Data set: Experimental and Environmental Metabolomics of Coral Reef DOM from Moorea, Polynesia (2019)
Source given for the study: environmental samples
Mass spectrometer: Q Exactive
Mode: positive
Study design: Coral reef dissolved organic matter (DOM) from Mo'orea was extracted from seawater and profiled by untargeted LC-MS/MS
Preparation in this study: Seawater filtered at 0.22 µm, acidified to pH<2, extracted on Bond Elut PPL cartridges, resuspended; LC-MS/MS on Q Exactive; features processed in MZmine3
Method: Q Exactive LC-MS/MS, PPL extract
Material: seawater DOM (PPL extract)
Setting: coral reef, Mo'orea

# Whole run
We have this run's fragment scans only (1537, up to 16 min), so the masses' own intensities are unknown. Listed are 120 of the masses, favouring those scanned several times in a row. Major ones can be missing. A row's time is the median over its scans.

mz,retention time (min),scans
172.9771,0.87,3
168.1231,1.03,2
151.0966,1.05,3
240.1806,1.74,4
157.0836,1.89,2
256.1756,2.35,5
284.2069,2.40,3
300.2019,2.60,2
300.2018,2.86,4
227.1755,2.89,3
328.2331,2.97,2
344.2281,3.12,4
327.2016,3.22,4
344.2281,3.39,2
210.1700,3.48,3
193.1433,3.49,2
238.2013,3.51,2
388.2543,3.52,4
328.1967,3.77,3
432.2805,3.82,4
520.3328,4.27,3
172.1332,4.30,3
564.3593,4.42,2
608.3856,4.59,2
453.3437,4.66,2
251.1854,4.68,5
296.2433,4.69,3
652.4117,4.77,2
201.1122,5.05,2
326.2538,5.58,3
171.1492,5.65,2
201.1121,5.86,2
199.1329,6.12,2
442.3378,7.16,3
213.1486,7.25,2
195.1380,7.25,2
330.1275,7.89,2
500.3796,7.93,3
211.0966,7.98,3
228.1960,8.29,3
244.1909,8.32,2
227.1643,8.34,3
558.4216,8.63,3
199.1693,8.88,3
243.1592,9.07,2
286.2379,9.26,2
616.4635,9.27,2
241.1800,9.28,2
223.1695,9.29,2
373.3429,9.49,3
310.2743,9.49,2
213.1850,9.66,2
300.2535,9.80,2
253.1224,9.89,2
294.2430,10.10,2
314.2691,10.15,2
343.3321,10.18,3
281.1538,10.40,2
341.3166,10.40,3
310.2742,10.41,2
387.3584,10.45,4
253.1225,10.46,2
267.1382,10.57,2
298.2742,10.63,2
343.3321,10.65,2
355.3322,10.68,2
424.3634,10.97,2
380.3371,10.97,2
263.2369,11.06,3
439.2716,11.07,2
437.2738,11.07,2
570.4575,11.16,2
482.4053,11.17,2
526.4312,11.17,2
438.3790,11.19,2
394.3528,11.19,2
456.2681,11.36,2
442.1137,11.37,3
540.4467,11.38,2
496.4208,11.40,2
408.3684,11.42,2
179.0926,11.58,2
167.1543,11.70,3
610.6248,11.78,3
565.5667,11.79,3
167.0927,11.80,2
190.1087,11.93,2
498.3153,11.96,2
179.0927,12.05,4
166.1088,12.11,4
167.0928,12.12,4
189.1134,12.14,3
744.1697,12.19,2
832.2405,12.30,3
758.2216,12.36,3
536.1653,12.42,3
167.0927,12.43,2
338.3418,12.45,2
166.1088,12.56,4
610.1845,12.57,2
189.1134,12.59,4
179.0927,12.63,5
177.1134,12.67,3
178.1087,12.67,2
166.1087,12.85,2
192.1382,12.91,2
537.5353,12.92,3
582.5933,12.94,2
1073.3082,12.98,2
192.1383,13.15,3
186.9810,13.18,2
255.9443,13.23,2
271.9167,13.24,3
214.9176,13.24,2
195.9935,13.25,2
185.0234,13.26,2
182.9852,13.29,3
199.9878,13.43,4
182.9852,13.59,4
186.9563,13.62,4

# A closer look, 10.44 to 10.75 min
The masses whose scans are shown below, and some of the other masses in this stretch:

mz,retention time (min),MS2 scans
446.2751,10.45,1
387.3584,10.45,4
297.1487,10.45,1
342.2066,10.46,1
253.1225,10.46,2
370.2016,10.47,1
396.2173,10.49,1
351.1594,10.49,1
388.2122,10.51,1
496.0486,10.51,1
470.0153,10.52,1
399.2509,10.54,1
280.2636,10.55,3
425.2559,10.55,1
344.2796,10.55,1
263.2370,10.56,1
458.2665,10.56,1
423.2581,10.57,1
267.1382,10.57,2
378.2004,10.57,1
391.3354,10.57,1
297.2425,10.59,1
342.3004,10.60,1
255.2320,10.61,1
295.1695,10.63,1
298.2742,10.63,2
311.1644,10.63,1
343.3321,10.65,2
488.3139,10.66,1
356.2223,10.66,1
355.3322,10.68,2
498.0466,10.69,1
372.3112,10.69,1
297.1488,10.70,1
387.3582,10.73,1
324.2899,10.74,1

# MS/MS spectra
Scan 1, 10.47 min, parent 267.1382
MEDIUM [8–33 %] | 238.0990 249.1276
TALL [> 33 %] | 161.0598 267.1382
The ion is C18H19O2+.
Peak formulas, by exact mass: 161.0598: C10H9O2+; 238.0990: C16H14O2+•; 249.1276: C18H17O+ (loss of H2O); 267.1382: precursor

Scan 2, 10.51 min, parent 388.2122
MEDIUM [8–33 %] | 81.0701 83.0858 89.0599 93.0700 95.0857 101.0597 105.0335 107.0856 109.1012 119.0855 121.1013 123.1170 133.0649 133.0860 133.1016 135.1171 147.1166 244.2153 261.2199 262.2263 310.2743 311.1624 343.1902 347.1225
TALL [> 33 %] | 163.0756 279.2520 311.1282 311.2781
Likely formula C22H26O5 ([M+NH4]+, ion C22H30NO5+). This scan alone may not settle the call.
Peak formulas, by exact mass: 81.0701: C6H9+; 83.0858: C6H11+; 93.0700: C7H9+; 95.0857: C7H11+; 101.0597: C5H9O2+; 105.0335: C7H5O+; 107.0856: C8H11+; 109.1012: C8H13+; 119.0855: C9H11+; 121.1013: C9H13+; 123.1170: C9H15+; 133.0649: C9H9O+; 133.1016: C10H13+; 135.1171: C10H15+; 147.1166: C11H15+; 163.0756: C10H11O2+; 311.1282: C19H19O4+; 343.1902: C21H27O4+ (loss of CH3NO)

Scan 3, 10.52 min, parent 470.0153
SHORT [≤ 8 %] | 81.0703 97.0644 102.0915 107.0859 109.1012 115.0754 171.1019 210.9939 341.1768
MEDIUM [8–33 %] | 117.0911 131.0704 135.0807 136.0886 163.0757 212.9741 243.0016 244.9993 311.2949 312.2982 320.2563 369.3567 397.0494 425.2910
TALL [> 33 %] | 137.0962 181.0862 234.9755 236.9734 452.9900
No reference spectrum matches. Formula: undetermined. Mass differences fit NH3 to 452.9900. Small ions: 171.1019 C9H15O3+, 137.0962 C9H13O+, 135.0807 C9H11O+, 131.0704 C6H11O3+, 109.1012 C8H13+, 107.0859 C8H11+, 102.0915 C5H12NO+, 81.0703 C6H9+.

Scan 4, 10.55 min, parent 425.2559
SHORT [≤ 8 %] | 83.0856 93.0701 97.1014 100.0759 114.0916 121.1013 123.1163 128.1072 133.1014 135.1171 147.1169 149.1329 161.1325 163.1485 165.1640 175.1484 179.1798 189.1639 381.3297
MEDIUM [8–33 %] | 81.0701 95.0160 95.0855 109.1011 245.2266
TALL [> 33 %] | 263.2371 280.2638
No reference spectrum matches. Formula: undetermined. Small ions: 149.1329 C11H17+, 123.1163 C9H15+, 109.1011 C8H13+, 97.1014 C7H13+, 95.0855 C7H11+, 83.0856 C6H11+, 81.0701 C6H9+.

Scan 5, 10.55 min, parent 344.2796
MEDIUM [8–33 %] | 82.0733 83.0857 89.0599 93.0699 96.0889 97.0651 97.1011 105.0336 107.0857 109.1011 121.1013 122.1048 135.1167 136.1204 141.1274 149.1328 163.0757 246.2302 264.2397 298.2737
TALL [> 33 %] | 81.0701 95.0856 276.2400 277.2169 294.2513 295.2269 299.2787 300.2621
Likely formula C19H34O4 ([M+NH4]+, ion C19H38NO4+).
Peak formulas, by exact mass: 81.0701: C6H9+; 83.0857: C6H11+; 93.0699: C7H9+; 95.0856: C7H11+; 97.0651: C6H9O+; 97.1011: C7H13+; 105.0336: C7H5O+; 107.0857: C8H11+; 109.1011: C8H13+; 121.1013: C9H13+; 135.1167: C10H15+; 141.1274: C9H17O+; 149.1328: C11H17+; 163.0757: C10H11O2+; 277.2169: C18H29O2+; 295.2269: C18H31O3+; 298.2737: C18H36NO2+ (loss of CH2O2)

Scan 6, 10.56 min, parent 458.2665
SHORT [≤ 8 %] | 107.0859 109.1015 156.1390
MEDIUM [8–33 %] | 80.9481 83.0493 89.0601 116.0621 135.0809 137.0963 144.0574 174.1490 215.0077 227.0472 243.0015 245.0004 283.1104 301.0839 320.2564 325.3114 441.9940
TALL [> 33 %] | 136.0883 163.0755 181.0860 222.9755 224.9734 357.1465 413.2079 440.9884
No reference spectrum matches. Formula candidates: C23H41NO6P+, score 0.54. Top candidate: [M+H]+ of C23H40NO6P. Assuming C23H41NO6P+: assigned product ions: 413.2079 C21H34O6P+, 357.1465 C17H26O6P+, 325.3114 C21H41O2+, 301.0839 C13H18O6P+, 283.1104 C14H20O4P+, 227.0472 C10H12O4P+, 181.0860 C10H13O3+, 174.1490 C9H20NO2+, 163.0755 C10H11O2+, 156.1390 C9H18NO+, 137.0963 C9H13O+, 135.0809 C9H11O+, 109.1015 C8H13+, 107.0859 C8H11+, 83.0493 C5H7O+. Mass differences fit C2H7N to 413.2079.

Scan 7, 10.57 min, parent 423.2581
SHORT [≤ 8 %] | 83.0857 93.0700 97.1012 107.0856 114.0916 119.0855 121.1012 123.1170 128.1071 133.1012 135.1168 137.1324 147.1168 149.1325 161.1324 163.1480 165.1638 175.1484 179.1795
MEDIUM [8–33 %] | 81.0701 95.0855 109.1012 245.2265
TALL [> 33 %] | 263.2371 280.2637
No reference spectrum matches. Formula candidates: C25H35N4S+, score 0.15. Small ions: 165.1638 C12H21+, 161.1324 C12H17+, 149.1325 C11H17+, 147.1168 C11H15+, 135.1168 C10H15+, 133.1012 C10H13+, 123.1170 C9H15+, 121.1012 C9H13+, 109.1012 C8H13+, 97.1012 C7H13+, 95.0855 C7H11+, 83.0857 C6H11+, 81.0701 C6H9+.

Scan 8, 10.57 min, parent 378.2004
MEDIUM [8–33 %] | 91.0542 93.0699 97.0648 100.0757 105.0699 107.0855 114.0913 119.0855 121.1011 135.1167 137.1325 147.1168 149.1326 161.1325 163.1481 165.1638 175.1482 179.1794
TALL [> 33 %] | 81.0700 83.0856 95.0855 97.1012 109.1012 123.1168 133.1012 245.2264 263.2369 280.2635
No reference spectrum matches. Formula: undetermined. Small ions: 165.1638 C12H21+, 163.1481 C12H19+, 161.1325 C12H17+, 149.1326 C11H17+, 147.1168 C11H15+, 137.1325 C10H17+, 135.1167 C10H15+, 133.1012 C10H13+, 123.1168 C9H15+, 121.1011 C9H13+, 119.0855 C9H11+, 109.1012 C8H13+, 107.0855 C8H11+, 105.0699 C8H9+, 97.1012 C7H13+, 95.0855 C7H11+, 93.0699 C7H9+, 91.0542 C7H7+, 83.0856 C6H11+, 81.0700 C6H9+.

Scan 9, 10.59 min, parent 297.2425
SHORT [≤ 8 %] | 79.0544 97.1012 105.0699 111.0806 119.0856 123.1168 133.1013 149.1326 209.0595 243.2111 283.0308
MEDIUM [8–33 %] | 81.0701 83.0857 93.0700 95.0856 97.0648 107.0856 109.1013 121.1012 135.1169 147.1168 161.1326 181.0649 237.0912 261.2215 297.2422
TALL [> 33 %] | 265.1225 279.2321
The ion is C18H33O3+.
Peak formulas, by exact mass: 79.0544: C6H7+; 81.0701: C6H9+; 83.0857: C6H11+; 93.0700: C7H9+; 95.0856: C7H11+; 97.0648: C6H9O+; 97.1012: C7H13+; 105.0699: C8H9+; 107.0856: C8H11+; 109.1013: C8H13+; 111.0806: C7H11O+; 119.0856: C9H11+; 121.1012: C9H13+; 123.1168: C9H15+; 133.1013: C10H13+; 135.1169: C10H15+; 147.1168: C11H15+; 149.1326: C11H17+; 161.1326: C12H17+; 243.2111: C18H27+ (loss of 3 H2O); 261.2215: C18H29O+ (loss of 2 H2O); 279.2321: C18H31O2+ (loss of H2O); 297.2422: precursor

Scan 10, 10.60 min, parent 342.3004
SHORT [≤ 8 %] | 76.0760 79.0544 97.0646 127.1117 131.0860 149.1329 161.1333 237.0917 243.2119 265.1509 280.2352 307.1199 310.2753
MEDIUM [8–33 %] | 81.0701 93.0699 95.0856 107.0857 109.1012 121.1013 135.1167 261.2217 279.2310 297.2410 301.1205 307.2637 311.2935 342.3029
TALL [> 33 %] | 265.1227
Best ion formula, uncertain: C20H40NO3+.

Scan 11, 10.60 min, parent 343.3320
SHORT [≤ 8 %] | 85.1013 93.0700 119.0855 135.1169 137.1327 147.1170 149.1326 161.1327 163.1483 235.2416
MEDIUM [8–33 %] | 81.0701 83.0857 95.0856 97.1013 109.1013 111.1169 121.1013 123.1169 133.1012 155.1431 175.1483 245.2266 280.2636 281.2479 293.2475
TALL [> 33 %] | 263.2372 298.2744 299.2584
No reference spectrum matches. Formula: undetermined. Mass differences fit C2H7N to 298.2744. Small ions: 137.1327 C10H17+, 135.1169 C10H15+, 133.1012 C10H13+, 123.1169 C9H15+, 121.1013 C9H13+, 119.0855 C9H11+, 111.1169 C8H15+, 109.1013 C8H13+, 97.1013 C7H13+, 95.0856 C7H11+, 93.0700 C7H9+, 85.1013 C6H13+, 83.0857 C6H11+, 81.0701 C6H9+.

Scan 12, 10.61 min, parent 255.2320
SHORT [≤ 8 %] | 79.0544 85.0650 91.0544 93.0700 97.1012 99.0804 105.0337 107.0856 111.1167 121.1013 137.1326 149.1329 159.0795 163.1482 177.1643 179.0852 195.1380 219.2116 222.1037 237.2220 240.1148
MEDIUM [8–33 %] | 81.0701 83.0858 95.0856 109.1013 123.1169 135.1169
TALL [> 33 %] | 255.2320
The ion is C16H31O2+.
Peak formulas, by exact mass: 79.0544: C6H7+; 81.0701: C6H9+; 83.0858: C6H11+; 85.0650: C5H9O+; 91.0544: C7H7+; 93.0700: C7H9+; 95.0856: C7H11+; 97.1012: C7H13+; 99.0804: C6H11O+; 107.0856: C8H11+; 109.1013: C8H13+; 111.1167: C8H15+; 121.1013: C9H13+; 123.1169: C9H15+; 135.1169: C10H15+; 137.1326: C10H17+; 177.1643: C13H21+; 219.2116: C16H27+ (loss of 2 H2O); 237.2220: C16H29O+ (loss of H2O); 255.2320: precursor

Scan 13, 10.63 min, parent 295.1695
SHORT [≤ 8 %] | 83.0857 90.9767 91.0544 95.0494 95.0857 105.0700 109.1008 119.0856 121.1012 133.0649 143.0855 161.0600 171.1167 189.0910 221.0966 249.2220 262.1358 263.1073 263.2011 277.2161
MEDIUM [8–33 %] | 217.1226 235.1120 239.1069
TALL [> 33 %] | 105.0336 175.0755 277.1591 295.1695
Likely formula C20H22O2 ([M+H]+, ion C20H23O2+).
Peak formulas, by exact mass: 91.0544: C7H7+; 95.0494: C6H7O+; 95.0857: C7H11+; 105.0336: C7H5O+; 105.0700: C8H9+; 119.0856: C9H11+; 133.0649: C9H9O+; 143.0855: C11H11+; 161.0600: C10H9O2+; 175.0755: C11H11O2+; 217.1226: C14H17O2+ (loss of C6H6); 221.0966: C16H13O+ (loss of C4H10O); 235.1120: C17H15O+ (loss of C3H8O); 239.1069: C16H15O2+ (loss of C4H8); 277.1591: C20H21O+ (loss of H2O); 295.1695: precursor

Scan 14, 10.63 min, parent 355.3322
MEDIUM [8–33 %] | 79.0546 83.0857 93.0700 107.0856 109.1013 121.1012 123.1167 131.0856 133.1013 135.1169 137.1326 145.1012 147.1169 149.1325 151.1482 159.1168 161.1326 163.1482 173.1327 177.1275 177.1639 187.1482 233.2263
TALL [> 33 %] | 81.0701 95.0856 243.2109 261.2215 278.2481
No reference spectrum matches. Formula candidates: C21H43N2O2+, score 0.36. Small ions: 163.1482 C12H19+, 151.1482 C11H19+, 149.1325 C11H17+, 147.1169 C11H15+, 145.1012 C11H13+, 137.1326 C10H17+, 135.1169 C10H15+, 133.1013 C10H13+, 131.0856 C10H11+, 123.1167 C9H15+, 121.1012 C9H13+, 109.1013 C8H13+, 107.0856 C8H11+, 95.0856 C7H11+, 93.0700 C7H9+, 83.0857 C6H11+, 81.0701 C6H9+, 79.0546 C6H7+.

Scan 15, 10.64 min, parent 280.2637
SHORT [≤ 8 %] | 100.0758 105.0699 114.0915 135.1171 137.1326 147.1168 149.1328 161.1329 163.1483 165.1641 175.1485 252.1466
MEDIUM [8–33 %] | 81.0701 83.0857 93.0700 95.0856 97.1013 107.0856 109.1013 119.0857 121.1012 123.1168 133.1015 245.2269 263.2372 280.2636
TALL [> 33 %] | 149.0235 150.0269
Best ion formula, uncertain: C18H34NO+.

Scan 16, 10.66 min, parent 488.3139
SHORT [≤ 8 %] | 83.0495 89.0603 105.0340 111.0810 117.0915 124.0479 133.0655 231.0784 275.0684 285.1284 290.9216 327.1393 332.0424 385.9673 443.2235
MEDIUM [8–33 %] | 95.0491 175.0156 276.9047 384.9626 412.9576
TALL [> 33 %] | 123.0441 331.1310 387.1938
Best ion formula, uncertain: C25H47NO6P+.
Peak formulas, by exact mass: 95.0491: C6H7O+; 111.0810: C7H11O+; 123.0441: C7H7O2+; 133.0655: C9H9O+; 175.0156: C6H8O4P+; 231.0784: C10H16O4P+; 331.1310: C15H24O6P+; 387.1938: C19H32O6P+

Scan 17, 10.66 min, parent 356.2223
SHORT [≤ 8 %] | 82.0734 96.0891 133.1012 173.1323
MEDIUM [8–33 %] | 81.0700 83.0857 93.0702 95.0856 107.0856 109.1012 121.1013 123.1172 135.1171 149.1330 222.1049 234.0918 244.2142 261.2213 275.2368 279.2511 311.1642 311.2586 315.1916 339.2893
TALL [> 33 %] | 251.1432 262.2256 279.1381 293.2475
The ion is C22H30NO3+. This scan alone may not settle the call.
Peak formulas, by exact mass: 81.0700: C6H9+; 83.0857: C6H11+; 93.0702: C7H9+; 95.0856: C7H11+; 107.0856: C8H11+; 109.1012: C8H13+; 121.1013: C9H13+; 123.1172: C9H15+; 133.1012: C10H13+; 135.1171: C10H15+; 149.1330: C11H17+; 173.1323: C13H17+; 222.1049: C16H14O+•; 251.1432: C18H19O+; 279.1381: C19H19O2+; 311.1642: C20H23O3+ (loss of C2H7N)

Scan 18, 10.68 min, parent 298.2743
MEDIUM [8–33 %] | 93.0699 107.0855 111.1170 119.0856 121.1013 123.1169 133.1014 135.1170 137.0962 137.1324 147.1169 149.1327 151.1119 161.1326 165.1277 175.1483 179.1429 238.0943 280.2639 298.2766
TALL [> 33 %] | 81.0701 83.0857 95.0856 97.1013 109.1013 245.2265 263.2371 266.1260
The ion is C18H36NO2+. Class: Fatty Acyls.
Ranked candidates for C18H35NO2 [M+H]+: 17% CCCCCCCCCC(=O)CCCCCCCC(N)=O (in silico); 4% 8-(3-octyloxiran-2-yl)octanamide, CCCCCCCCC1OC1CCCCCCCC(N)=O; 79% not listed
Peak formulas, by exact mass: 81.0701: C6H9+; 83.0857: C6H11+; 93.0699: C7H9+; 95.0856: C7H11+; 97.1013: C7H13+; 107.0855: C8H11+; 109.1013: C8H13+; 111.1170: C8H15+; 119.0856: C9H11+; 121.1013: C9H13+; 123.1169: C9H15+; 133.1014: C10H13+; 135.1170: C10H15+; 137.0962: C9H13O+; 137.1324: C10H17+; 147.1169: C11H15+; 149.1327: C11H17+; 151.1119: C10H15O+; 161.1326: C12H17+; 245.2265: C18H29+ (loss of 2 H2O + NH3); 263.2371: C18H31O+ (loss of H2O + NH3); 280.2639: C18H34NO+ (loss of H2O); 298.2766: precursor

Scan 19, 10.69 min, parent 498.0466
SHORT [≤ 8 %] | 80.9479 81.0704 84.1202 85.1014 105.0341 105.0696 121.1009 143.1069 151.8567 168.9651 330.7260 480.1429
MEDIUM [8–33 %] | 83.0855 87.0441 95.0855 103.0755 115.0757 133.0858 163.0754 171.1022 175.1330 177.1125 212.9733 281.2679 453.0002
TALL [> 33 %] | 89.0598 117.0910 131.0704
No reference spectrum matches. Formula: undetermined. Small ions: 171.1022 C9H15O3+, 143.1069 C8H15O2+, 131.0704 C6H11O3+, 121.1009 C9H13+, 115.0757 C6H11O2+, 105.0696 C8H9+, 103.0755 C5H11O2+, 95.0855 C7H11+, 89.0598 C4H9O2+, 87.0441 C4H7O2+, 85.1014 C6H13+, 83.0855 C6H11+, 81.0704 C6H9+. Possible markers: 89.0598 (polyethylene glycol unit).

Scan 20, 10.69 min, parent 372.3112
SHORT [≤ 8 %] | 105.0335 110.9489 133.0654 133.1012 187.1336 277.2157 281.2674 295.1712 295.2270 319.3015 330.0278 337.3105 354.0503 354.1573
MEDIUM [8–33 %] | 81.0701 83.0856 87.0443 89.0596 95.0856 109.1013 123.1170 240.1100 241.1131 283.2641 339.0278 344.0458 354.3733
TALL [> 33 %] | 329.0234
Best ion formula, uncertain: C21H42NO4+.

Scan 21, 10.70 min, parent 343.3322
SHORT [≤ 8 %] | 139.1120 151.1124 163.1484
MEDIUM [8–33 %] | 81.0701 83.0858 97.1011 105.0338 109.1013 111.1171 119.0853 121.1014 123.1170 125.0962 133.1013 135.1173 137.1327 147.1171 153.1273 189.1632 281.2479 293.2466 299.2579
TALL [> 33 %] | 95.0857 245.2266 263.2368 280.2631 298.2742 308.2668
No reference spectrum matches. Formula: undetermined. Mass differences fit C2H7N to 298.2742. Small ions: 139.1120 C9H15O+, 137.1327 C10H17+, 135.1173 C10H15+, 133.1013 C10H13+, 125.0962 C8H13O+, 123.1170 C9H15+, 121.1014 C9H13+, 119.0853 C9H11+, 111.1171 C8H15+, 109.1013 C8H13+, 97.1011 C7H13+, 95.0857 C7H11+, 83.0858 C6H11+, 81.0701 C6H9+.

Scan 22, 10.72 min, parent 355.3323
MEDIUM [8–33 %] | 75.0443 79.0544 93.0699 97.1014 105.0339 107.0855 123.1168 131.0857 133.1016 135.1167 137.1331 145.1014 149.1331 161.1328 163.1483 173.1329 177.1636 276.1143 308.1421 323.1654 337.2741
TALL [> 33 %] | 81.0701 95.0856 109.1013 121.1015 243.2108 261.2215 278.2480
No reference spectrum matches. Formula candidates: C21H43N2O2+, score 0.36. Small ions: 163.1483 C12H19+, 149.1331 C11H17+, 145.1014 C11H13+, 137.1331 C10H17+, 135.1167 C10H15+, 133.1016 C10H13+, 131.0857 C10H11+, 123.1168 C9H15+, 121.1015 C9H13+, 109.1013 C8H13+, 107.0855 C8H11+, 97.1014 C7H13+, 95.0856 C7H11+, 93.0699 C7H9+, 81.0701 C6H9+, 79.0544 C6H7+, 75.0443 C3H7O2+.

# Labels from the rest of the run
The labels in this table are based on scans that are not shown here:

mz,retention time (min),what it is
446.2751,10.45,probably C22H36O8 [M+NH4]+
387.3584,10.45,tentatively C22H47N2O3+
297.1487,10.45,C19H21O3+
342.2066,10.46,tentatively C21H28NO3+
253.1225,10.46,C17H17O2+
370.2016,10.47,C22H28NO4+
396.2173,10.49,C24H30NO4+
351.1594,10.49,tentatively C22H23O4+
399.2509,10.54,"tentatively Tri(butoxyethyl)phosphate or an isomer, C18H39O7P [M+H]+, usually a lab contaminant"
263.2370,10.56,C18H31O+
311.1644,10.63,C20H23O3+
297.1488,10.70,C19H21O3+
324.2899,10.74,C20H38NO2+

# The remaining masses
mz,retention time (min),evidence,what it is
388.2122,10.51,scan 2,probably C22H26O5 [M+NH4]+
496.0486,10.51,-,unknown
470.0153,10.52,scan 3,unknown
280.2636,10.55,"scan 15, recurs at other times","tentatively C18H34NO+ (perhaps background, or a peak's tail)"
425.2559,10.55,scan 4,unknown
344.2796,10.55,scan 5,probably C19H34O4 [M+NH4]+
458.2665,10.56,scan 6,unknown
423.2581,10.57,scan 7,unknown
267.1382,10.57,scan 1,C18H19O2+
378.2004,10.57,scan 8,unknown
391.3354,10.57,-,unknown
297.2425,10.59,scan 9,C18H33O3+
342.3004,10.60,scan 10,tentatively C20H40NO3+
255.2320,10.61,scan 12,C16H31O2+
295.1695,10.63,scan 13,probably C20H22O2 [M+H]+
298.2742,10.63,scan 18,C18H36NO2+
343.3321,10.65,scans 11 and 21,unknown
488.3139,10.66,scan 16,tentatively C25H47NO6P+
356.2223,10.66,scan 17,probably C22H30NO3+
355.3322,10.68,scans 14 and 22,unknown
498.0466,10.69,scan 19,unknown
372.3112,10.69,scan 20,tentatively C21H42NO4+
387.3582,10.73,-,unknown